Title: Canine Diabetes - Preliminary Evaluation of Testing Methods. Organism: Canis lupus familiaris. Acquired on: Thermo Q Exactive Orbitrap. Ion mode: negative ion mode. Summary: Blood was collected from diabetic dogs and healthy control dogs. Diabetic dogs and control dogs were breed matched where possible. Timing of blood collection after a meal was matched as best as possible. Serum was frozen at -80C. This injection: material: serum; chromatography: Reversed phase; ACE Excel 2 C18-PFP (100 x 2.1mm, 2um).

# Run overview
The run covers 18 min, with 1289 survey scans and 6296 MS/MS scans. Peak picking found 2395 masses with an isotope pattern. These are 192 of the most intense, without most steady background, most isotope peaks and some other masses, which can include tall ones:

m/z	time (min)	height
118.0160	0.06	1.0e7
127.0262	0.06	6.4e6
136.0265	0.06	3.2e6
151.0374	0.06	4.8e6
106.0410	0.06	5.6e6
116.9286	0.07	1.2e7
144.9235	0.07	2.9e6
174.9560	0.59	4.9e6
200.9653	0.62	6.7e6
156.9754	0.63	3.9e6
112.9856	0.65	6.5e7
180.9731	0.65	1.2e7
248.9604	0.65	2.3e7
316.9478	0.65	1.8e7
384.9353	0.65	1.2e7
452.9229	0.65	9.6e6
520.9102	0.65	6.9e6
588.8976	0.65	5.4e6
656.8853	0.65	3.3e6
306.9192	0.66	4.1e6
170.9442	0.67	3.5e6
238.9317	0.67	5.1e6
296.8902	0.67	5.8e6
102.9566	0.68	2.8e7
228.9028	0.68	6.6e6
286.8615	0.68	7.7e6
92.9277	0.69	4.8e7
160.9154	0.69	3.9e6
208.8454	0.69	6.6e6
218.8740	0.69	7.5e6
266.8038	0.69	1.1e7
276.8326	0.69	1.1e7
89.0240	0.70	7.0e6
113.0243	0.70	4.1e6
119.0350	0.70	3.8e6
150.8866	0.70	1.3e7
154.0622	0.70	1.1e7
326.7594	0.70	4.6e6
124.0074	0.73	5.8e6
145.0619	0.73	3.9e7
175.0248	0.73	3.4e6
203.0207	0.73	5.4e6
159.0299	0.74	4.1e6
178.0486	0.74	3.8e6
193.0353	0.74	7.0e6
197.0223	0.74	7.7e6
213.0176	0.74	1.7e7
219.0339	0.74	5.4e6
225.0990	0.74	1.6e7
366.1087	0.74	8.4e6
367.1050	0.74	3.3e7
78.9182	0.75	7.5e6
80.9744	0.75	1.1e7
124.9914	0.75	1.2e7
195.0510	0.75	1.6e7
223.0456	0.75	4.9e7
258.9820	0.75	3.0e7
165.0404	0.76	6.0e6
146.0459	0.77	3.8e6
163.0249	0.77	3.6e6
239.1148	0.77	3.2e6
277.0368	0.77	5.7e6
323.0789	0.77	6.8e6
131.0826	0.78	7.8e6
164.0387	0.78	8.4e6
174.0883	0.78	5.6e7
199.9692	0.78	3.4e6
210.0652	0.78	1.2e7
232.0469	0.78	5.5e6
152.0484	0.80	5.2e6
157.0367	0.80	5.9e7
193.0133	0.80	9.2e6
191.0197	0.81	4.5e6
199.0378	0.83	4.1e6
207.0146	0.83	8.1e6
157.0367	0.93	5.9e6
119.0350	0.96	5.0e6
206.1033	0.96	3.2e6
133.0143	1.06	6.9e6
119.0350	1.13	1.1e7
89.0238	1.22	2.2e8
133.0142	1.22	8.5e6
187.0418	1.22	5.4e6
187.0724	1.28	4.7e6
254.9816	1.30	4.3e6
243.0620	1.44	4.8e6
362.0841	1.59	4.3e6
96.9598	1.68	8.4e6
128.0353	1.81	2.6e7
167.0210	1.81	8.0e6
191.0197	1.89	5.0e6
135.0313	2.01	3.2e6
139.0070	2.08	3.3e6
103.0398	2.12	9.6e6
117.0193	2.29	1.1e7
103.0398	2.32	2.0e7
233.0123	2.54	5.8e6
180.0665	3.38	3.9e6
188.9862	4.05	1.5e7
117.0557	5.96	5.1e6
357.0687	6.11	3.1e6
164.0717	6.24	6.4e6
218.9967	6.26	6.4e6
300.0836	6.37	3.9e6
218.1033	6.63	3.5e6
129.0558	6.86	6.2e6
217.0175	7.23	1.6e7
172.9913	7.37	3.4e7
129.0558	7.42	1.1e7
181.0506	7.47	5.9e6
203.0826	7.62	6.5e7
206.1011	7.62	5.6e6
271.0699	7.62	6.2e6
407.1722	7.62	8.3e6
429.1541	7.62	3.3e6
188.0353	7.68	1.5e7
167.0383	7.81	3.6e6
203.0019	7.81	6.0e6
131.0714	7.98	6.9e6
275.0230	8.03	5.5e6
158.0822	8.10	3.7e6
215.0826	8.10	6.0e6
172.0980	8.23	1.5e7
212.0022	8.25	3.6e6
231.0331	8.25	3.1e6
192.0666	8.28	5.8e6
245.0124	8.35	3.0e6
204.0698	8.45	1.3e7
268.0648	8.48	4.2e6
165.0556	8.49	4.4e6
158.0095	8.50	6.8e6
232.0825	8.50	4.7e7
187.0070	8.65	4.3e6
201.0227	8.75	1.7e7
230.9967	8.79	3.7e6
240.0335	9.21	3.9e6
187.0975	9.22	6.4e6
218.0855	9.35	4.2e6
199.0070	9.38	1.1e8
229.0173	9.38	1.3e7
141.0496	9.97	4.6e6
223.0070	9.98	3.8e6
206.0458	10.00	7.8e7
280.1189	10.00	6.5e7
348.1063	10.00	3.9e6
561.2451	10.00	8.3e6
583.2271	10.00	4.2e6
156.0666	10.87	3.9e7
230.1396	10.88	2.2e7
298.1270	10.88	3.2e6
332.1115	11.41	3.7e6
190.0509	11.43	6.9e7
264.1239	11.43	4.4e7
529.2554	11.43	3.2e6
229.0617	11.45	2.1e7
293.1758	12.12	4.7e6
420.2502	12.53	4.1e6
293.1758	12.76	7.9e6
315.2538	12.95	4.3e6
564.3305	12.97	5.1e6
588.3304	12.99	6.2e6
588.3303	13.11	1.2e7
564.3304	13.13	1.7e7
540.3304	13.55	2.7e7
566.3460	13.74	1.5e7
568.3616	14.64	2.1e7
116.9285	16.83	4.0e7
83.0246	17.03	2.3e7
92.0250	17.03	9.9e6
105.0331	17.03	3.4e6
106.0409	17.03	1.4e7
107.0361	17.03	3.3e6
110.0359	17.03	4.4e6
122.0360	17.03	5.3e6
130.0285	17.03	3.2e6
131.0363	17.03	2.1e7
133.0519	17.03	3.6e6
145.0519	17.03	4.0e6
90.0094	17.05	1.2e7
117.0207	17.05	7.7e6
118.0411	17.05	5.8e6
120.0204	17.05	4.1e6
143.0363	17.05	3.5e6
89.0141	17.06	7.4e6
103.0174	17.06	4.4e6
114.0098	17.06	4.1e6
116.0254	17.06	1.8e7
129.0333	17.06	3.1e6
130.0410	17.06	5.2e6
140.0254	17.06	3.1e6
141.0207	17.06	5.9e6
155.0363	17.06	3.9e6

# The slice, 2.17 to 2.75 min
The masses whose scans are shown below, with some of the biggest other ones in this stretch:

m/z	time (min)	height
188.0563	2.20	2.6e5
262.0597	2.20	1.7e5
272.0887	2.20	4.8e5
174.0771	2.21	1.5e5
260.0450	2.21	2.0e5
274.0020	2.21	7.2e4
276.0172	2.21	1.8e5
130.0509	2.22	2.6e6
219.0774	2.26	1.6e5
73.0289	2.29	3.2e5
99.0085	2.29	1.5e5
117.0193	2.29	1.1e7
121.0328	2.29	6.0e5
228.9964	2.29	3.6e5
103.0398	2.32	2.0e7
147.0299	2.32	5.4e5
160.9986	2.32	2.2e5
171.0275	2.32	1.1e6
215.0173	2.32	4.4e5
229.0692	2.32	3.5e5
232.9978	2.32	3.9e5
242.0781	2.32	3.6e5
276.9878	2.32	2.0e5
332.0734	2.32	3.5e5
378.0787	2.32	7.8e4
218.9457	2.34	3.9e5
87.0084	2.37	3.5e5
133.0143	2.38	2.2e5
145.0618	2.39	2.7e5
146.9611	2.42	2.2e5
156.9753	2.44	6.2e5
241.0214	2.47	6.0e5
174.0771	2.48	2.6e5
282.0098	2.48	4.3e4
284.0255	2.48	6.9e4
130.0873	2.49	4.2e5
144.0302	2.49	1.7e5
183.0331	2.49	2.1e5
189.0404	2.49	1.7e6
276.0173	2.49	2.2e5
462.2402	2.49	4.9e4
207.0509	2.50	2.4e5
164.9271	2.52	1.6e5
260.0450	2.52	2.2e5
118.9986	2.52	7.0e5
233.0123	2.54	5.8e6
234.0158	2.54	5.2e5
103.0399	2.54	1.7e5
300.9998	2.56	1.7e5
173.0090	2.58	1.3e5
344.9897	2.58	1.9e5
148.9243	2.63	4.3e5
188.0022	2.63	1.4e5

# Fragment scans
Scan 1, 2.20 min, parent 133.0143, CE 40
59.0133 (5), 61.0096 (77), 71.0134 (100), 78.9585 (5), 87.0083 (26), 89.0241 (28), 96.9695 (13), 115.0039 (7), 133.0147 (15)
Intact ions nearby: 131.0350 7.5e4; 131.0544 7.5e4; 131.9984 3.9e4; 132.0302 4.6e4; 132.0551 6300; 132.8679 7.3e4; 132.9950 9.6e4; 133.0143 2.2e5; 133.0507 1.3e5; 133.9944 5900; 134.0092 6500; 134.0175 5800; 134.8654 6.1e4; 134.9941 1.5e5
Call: Composition C4H5O5-; not identified further.
Peak formulas, by exact mass:
  m/z 59.0133 C2H3O2- loss of C2H2O3
  m/z 71.0134 C3H3O2- loss of CH2O3
  m/z 87.0083 C3H3O3- loss of CH2O2
  m/z 89.0241 C3H5O3- loss of CO2
  m/z 115.0039 C4H3O4- loss of H2O
  m/z 133.0147 C4H5O5- (precursor)

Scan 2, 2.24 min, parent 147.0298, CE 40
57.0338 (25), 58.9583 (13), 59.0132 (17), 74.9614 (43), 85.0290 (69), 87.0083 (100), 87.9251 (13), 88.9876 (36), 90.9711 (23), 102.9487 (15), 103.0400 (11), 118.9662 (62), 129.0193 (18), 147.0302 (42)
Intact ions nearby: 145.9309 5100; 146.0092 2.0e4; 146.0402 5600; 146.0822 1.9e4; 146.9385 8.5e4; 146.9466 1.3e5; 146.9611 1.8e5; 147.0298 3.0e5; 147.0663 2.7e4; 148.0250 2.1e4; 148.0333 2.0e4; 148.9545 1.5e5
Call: Composition C5H7O5-; not identified further.
Peak formulas, by exact mass:
  m/z 57.0338 C3H5O- loss of C2H2O4
  m/z 59.0132 C2H3O2- loss of C3H4O3
  m/z 85.0290 C4H5O2- loss of CH2O3
  m/z 87.0083 C3H3O3- loss of C2H4O2
  m/z 88.9876 C2HO4- loss of C3H6O
  m/z 103.0400 C4H7O3- loss of CO2
  m/z 129.0193 C5H5O4- loss of H2O
  m/z 147.0302 C5H7O5- (precursor)

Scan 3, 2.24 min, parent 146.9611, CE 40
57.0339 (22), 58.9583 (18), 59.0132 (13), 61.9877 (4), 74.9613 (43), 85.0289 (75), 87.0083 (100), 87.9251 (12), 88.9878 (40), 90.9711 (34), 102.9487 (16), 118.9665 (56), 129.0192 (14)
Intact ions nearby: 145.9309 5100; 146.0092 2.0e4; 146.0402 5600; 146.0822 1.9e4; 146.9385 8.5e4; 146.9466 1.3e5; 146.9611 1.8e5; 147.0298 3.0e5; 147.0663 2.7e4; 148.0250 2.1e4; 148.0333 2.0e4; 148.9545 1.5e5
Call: Reads as inorganic or metal-containing ion. The spectrum may be mixed.

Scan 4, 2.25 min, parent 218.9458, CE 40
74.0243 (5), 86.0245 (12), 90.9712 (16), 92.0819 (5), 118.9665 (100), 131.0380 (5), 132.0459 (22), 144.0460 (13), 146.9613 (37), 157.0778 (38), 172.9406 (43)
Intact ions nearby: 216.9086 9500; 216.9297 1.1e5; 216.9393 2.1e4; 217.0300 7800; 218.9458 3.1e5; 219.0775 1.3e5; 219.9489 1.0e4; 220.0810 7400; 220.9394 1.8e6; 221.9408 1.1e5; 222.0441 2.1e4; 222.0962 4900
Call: Reads as inorganic or metal-containing ion.

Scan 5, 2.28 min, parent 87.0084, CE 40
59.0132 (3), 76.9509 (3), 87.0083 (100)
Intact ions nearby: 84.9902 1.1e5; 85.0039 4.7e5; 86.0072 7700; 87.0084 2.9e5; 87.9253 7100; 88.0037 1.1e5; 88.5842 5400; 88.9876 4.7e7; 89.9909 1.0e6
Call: Ion formula probably C3H3O3-. A better scan would help confirm this.
Chance of each structure for C3H4O3 [M-H]-:
  Glycidic acid, O=C(O)C1CO1 (20%)
  2,3-dihydroxycyclopropan-1-one, O=C1C(O)C1O (4%)
  none of these (76%)
Peak formulas, by exact mass:
  m/z 59.0132 C2H3O2- loss of CO
  m/z 87.0083 C3H3O3- (precursor)

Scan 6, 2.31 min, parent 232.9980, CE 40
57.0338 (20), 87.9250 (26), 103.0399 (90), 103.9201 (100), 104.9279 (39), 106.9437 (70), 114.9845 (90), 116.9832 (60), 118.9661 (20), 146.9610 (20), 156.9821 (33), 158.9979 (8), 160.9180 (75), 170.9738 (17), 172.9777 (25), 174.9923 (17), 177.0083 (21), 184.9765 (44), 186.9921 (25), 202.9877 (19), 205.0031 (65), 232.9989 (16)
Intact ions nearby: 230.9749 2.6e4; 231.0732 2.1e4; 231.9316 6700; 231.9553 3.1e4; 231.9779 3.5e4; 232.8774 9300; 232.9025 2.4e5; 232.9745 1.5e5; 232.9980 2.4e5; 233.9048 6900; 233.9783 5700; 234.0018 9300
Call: Reads as inorganic or metal-containing ion. The spectrum may be mixed.

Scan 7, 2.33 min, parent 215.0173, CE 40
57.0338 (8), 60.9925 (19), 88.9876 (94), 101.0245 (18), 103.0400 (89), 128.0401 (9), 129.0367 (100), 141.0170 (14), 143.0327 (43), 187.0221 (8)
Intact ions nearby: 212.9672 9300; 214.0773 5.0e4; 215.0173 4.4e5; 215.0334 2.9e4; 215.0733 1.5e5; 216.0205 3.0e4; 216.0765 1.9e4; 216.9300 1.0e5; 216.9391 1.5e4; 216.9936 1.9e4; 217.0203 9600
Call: Likely formula C4H6O3 ([M+CF3COO]-, ion C6H6F3O5-). This ion alone may not settle the call.
Peak formulas, by exact mass:
  m/z 57.0338 C3H5O- loss of C3HF3O4
  m/z 60.9925 CHO3- loss of C5H5F3O2
  m/z 88.9876 C2HO4- loss of C4H5F3O
  m/z 101.0245 C4H5O3- loss of C2HF3O2
  m/z 141.0170 C4H4F3O2- loss of C2H2O3
  m/z 143.0327 C4H6F3O2- loss of C2O3
  m/z 187.0221 C5H6F3O4- loss of CO

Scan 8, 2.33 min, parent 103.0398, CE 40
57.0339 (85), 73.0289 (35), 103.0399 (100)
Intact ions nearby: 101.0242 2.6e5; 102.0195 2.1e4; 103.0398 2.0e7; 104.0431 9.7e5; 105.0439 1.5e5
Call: Composition C4H7O3-; not identified further.
Peak formulas, by exact mass:
  m/z 57.0339 C3H5O- loss of CH2O2
  m/z 73.0289 C3H5O2- loss of CH2O
  m/z 103.0399 C4H7O3- (precursor)

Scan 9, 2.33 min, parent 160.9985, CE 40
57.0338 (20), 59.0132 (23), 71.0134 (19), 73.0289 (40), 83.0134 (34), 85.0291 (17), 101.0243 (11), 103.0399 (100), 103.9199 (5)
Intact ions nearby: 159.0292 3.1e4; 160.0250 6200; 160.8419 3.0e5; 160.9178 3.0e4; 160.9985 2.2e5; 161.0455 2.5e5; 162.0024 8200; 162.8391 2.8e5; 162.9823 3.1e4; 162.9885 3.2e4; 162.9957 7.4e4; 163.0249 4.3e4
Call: Unknown. The spectrum may be mixed.

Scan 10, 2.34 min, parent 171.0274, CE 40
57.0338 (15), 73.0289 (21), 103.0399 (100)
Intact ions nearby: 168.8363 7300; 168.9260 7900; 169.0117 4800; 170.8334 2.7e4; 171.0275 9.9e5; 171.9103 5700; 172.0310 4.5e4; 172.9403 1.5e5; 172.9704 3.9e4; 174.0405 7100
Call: Appears at about the same time as scan 8, and together they fit one molecule, C4H8O3, as [M-H]- there and [M-H+HCOONa]- here. So this ion is probably C5H8NaO5-.
Peak formulas, by exact mass:
  m/z 57.0338 C3H5O- loss of C2H3NaO4
  m/z 73.0289 C3H5O2- loss of C2H3NaO3
  m/z 103.0399 C4H7O3- loss of CHNaO2

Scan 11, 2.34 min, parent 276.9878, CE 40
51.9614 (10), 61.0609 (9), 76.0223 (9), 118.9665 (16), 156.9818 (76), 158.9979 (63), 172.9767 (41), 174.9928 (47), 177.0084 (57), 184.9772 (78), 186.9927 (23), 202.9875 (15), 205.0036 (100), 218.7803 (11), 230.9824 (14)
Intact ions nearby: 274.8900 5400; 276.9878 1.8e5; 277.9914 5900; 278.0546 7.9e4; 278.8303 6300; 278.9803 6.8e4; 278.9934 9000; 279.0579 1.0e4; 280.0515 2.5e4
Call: Reads as metal adduct ion.

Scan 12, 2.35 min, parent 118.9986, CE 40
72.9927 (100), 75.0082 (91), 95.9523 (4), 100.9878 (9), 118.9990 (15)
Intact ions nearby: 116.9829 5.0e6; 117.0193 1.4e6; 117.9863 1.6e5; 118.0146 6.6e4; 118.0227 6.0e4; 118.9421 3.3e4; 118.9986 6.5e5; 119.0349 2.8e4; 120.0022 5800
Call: Composition C3H3O5-; not identified further.
Peak formulas, by exact mass:
  m/z 72.9927 C2HO3- loss of CH2O2
  m/z 75.0082 C2H3O3- loss of CO2
  m/z 100.9878 C3HO4- loss of H2O
  m/z 118.9990 C3H3O5- (precursor)

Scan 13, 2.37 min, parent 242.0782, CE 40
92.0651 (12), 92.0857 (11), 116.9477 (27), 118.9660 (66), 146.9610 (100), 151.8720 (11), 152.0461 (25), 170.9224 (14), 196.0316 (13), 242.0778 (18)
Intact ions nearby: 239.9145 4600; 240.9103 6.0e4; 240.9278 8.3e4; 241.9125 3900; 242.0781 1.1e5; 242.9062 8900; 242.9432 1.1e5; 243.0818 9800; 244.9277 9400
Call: Composition C9H12N3O5-; not identified further. A better scan would help confirm this. Much of the strong signal is not assigned to this ion.

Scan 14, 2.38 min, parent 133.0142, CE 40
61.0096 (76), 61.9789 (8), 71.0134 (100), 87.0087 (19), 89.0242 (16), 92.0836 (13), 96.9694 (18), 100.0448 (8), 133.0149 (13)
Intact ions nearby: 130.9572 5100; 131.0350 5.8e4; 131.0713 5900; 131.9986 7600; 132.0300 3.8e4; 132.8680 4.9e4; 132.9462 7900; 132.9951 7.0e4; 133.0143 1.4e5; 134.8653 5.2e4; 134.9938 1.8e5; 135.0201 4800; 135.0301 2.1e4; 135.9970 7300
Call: Composition C4H5O5-; not identified further.
Peak formulas, by exact mass:
  m/z 71.0134 C3H3O2- loss of CH2O3
  m/z 87.0087 C3H3O3- loss of CH2O2
  m/z 89.0242 C3H5O3- loss of CO2
  m/z 133.0149 C4H5O5- (precursor)

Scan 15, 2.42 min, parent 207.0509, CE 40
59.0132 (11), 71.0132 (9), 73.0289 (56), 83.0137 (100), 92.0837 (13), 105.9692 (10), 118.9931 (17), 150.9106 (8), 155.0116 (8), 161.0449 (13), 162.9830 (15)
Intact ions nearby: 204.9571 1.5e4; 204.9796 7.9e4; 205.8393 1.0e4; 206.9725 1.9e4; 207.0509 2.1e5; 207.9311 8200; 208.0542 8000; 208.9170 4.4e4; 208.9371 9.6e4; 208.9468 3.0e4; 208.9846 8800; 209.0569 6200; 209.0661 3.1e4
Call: Composition C7H11O7-; not identified further.
Peak formulas, by exact mass:
  m/z 59.0132 C2H3O2- loss of C5H8O5
  m/z 71.0132 C3H3O2- loss of C4H8O5
  m/z 73.0289 C3H5O2- loss of C4H6O5
  m/z 83.0137 C4H3O2- loss of C3H8O5
  m/z 161.0449 C6H9O5- loss of CH2O2

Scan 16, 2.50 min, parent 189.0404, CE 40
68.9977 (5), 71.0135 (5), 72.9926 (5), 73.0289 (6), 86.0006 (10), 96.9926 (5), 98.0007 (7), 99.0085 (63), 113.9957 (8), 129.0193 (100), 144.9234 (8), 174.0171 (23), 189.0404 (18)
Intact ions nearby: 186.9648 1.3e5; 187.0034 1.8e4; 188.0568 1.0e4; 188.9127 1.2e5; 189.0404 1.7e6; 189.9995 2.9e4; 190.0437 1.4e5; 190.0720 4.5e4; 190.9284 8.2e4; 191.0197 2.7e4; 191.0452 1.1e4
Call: Composition C7H9O6-; not identified further. This ion alone may not settle the call.
Peak formulas, by exact mass:
  m/z 68.9977 C3HO2- loss of C4H8O4
  m/z 71.0135 C3H3O2- loss of C4H6O4
  m/z 72.9926 C2HO3- loss of C5H8O3
  m/z 73.0289 C3H5O2- loss of C4H4O4
  m/z 96.9926 C4HO3- loss of C3H8O3
  m/z 99.0085 C4H3O3- loss of C3H6O3
  m/z 129.0193 C5H5O4- loss of C2H4O2
  m/z 174.0171 C6H6O6-•
  m/z 189.0404 C7H9O6- (precursor)

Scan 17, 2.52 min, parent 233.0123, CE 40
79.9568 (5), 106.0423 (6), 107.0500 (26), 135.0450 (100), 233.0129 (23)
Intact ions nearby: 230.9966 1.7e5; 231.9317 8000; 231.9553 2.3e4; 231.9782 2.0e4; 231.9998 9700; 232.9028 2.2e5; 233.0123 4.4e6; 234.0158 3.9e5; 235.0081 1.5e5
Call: Composition C8H9O6S-; not identified further. Likely class: Organic sulfuric acids and derivatives.
Peak formulas, by exact mass:
  m/z 107.0500 C7H7O- loss of CH2O5S
  m/z 135.0450 C8H7O2- loss of H2O4S
  m/z 233.0129 C8H9O6S- (precursor)

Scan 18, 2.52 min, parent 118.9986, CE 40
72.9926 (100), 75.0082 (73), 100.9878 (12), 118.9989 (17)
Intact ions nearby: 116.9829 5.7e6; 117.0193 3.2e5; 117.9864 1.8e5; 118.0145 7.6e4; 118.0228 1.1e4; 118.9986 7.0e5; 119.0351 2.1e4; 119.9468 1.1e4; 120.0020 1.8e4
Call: Composition C3H3O5-; not identified further.
Peak formulas, by exact mass:
  m/z 72.9926 C2HO3- loss of CH2O2
  m/z 75.0082 C2H3O3- loss of CO2
  m/z 100.9878 C3HO4- loss of H2O
  m/z 118.9989 C3H3O5- (precursor)

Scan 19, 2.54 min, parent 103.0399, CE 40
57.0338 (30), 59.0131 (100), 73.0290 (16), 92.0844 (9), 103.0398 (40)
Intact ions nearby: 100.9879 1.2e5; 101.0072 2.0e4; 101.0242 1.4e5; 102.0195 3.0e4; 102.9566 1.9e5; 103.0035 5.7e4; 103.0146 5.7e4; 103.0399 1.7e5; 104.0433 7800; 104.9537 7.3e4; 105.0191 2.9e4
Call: Composition C4H7O3-; not identified further.
Peak formulas, by exact mass:
  m/z 57.0338 C3H5O- loss of CH2O2
  m/z 59.0131 C2H3O2- loss of C2H4O
  m/z 73.0290 C3H5O2- loss of CH2O
  m/z 103.0398 C4H7O3- (precursor)

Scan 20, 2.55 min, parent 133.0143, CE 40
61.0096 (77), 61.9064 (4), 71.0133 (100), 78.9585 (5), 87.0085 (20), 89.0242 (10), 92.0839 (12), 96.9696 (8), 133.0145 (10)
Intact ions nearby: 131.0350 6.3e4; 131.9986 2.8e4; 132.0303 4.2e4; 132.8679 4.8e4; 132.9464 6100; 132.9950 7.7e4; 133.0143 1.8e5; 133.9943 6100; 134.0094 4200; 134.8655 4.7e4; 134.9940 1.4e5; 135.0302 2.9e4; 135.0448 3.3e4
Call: Composition C4H5O5-; not identified further.
Peak formulas, by exact mass:
  m/z 71.0133 C3H3O2- loss of CH2O3
  m/z 87.0085 C3H3O3- loss of CH2O2
  m/z 89.0242 C3H5O3- loss of CO2
  m/z 133.0145 C4H5O5- (precursor)

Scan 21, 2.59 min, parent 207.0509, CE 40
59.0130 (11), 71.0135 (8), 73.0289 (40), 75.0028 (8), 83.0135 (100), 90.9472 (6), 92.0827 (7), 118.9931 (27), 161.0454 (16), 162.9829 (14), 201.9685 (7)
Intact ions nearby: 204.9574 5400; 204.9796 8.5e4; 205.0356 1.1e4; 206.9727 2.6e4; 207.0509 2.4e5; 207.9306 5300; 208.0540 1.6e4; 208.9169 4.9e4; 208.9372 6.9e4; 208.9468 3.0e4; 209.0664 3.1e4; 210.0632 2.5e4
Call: Composition C7H11O7-; not identified further.
Peak formulas, by exact mass:
  m/z 59.0130 C2H3O2- loss of C5H8O5
  m/z 71.0135 C3H3O2- loss of C4H8O5
  m/z 73.0289 C3H5O2- loss of C4H6O5
  m/z 83.0135 C4H3O2- loss of C3H8O5
  m/z 161.0454 C6H9O5- loss of CH2O2

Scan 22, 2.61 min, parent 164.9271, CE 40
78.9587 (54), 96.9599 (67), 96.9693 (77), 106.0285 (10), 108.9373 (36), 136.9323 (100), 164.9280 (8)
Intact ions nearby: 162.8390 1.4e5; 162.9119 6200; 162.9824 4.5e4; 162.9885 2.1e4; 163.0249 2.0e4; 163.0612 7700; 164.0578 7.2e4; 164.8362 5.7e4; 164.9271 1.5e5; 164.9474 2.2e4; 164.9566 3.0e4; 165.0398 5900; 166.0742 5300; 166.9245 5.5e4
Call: Reads as inorganic or metal-containing ion.

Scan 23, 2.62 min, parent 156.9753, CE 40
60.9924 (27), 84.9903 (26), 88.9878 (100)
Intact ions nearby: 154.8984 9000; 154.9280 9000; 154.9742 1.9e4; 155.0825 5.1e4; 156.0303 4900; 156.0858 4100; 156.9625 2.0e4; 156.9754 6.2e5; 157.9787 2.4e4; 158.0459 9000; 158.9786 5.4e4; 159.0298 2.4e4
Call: Likely magnesium adduct ion: MgC5H2O3Na-.

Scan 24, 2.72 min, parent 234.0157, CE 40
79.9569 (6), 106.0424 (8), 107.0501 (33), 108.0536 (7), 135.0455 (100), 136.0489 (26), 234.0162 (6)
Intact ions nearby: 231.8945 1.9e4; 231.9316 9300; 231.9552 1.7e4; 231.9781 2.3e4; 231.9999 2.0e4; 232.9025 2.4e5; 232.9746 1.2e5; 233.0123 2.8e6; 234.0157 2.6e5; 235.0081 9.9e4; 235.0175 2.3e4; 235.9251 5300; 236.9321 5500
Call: Likely formula C8H10O6S ([M-H]-, ion C8H9O6S-). Likely class: Organic sulfuric acids and derivatives. The selected precursor is its M+1 isotope peak.

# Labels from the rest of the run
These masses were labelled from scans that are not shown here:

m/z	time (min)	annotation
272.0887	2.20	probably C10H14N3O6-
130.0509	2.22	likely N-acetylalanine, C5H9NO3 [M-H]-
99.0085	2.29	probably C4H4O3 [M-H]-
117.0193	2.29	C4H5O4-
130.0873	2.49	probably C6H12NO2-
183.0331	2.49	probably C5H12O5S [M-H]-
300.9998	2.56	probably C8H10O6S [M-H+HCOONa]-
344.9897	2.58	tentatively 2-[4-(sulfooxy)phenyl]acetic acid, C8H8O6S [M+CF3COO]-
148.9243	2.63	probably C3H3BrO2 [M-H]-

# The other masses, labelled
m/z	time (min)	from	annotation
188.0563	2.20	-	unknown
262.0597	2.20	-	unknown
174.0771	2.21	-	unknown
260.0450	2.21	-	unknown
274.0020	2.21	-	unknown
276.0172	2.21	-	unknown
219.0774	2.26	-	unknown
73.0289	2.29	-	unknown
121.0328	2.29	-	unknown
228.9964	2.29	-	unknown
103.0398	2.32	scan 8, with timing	probably [M-H]- of the molecule that gives 171.0275 (C4H8O3)
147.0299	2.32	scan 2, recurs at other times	C5H7O5- (perhaps background, or a peak's tail)
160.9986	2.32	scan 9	unknown
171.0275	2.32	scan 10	probably C4H8O3 [M-H+HCOONa]-
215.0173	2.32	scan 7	probably C4H6O3 [M+CF3COO]-
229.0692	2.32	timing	probably [2M+Na-2H]- of the molecule that gives 171.0275 (C4H8O3)
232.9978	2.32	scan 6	probably an inorganic or metal-containing ion
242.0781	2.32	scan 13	probably C9H12N3O5- (the spectrum may be mixed)
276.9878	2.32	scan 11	probably a metal adduct ion
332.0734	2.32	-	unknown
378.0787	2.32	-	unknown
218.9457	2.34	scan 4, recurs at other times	probably an inorganic or metal-containing ion (perhaps background, or a peak's tail)
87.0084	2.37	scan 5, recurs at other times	tentatively C3H3O3- (perhaps background, or a peak's tail)
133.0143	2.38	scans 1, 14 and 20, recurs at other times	C4H5O5- (perhaps background, or a peak's tail)
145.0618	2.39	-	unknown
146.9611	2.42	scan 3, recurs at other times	probably an inorganic or metal-containing ion (perhaps background, or a peak's tail)
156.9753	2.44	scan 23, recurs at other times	probably a magnesium adduct ion (perhaps background, or a peak's tail)
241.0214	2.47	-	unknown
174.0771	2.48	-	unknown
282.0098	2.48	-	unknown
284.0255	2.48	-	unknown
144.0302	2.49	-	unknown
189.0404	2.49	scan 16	probably C7H9O6-
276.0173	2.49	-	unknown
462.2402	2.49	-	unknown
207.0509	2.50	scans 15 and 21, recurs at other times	C7H11O7- (perhaps background, or a peak's tail)
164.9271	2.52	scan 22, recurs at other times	probably an inorganic or metal-containing ion (perhaps background, or a peak's tail)
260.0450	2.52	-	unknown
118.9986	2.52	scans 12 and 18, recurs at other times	C3H3O5- (perhaps background, or a peak's tail)
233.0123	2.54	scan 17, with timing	probably [M-H]- of the molecule that gives 300.9998 (C8H10O6S)
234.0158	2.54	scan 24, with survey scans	probably an isotope peak of 233.0123
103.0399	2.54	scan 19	C4H7O3-
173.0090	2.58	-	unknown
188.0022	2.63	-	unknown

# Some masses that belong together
- At 2.32 min, 3 masses probably come from one molecule, C4H8O3: 171.0275 [M-H+HCOONa]-, 103.0398 [M-H]- and 229.0692 [2M+Na-2H]-.
- At 2.56 min, 2 masses probably come from one molecule, C8H10O6S: 300.9998 [M-H+HCOONa]- and 233.0123 [M-H]-.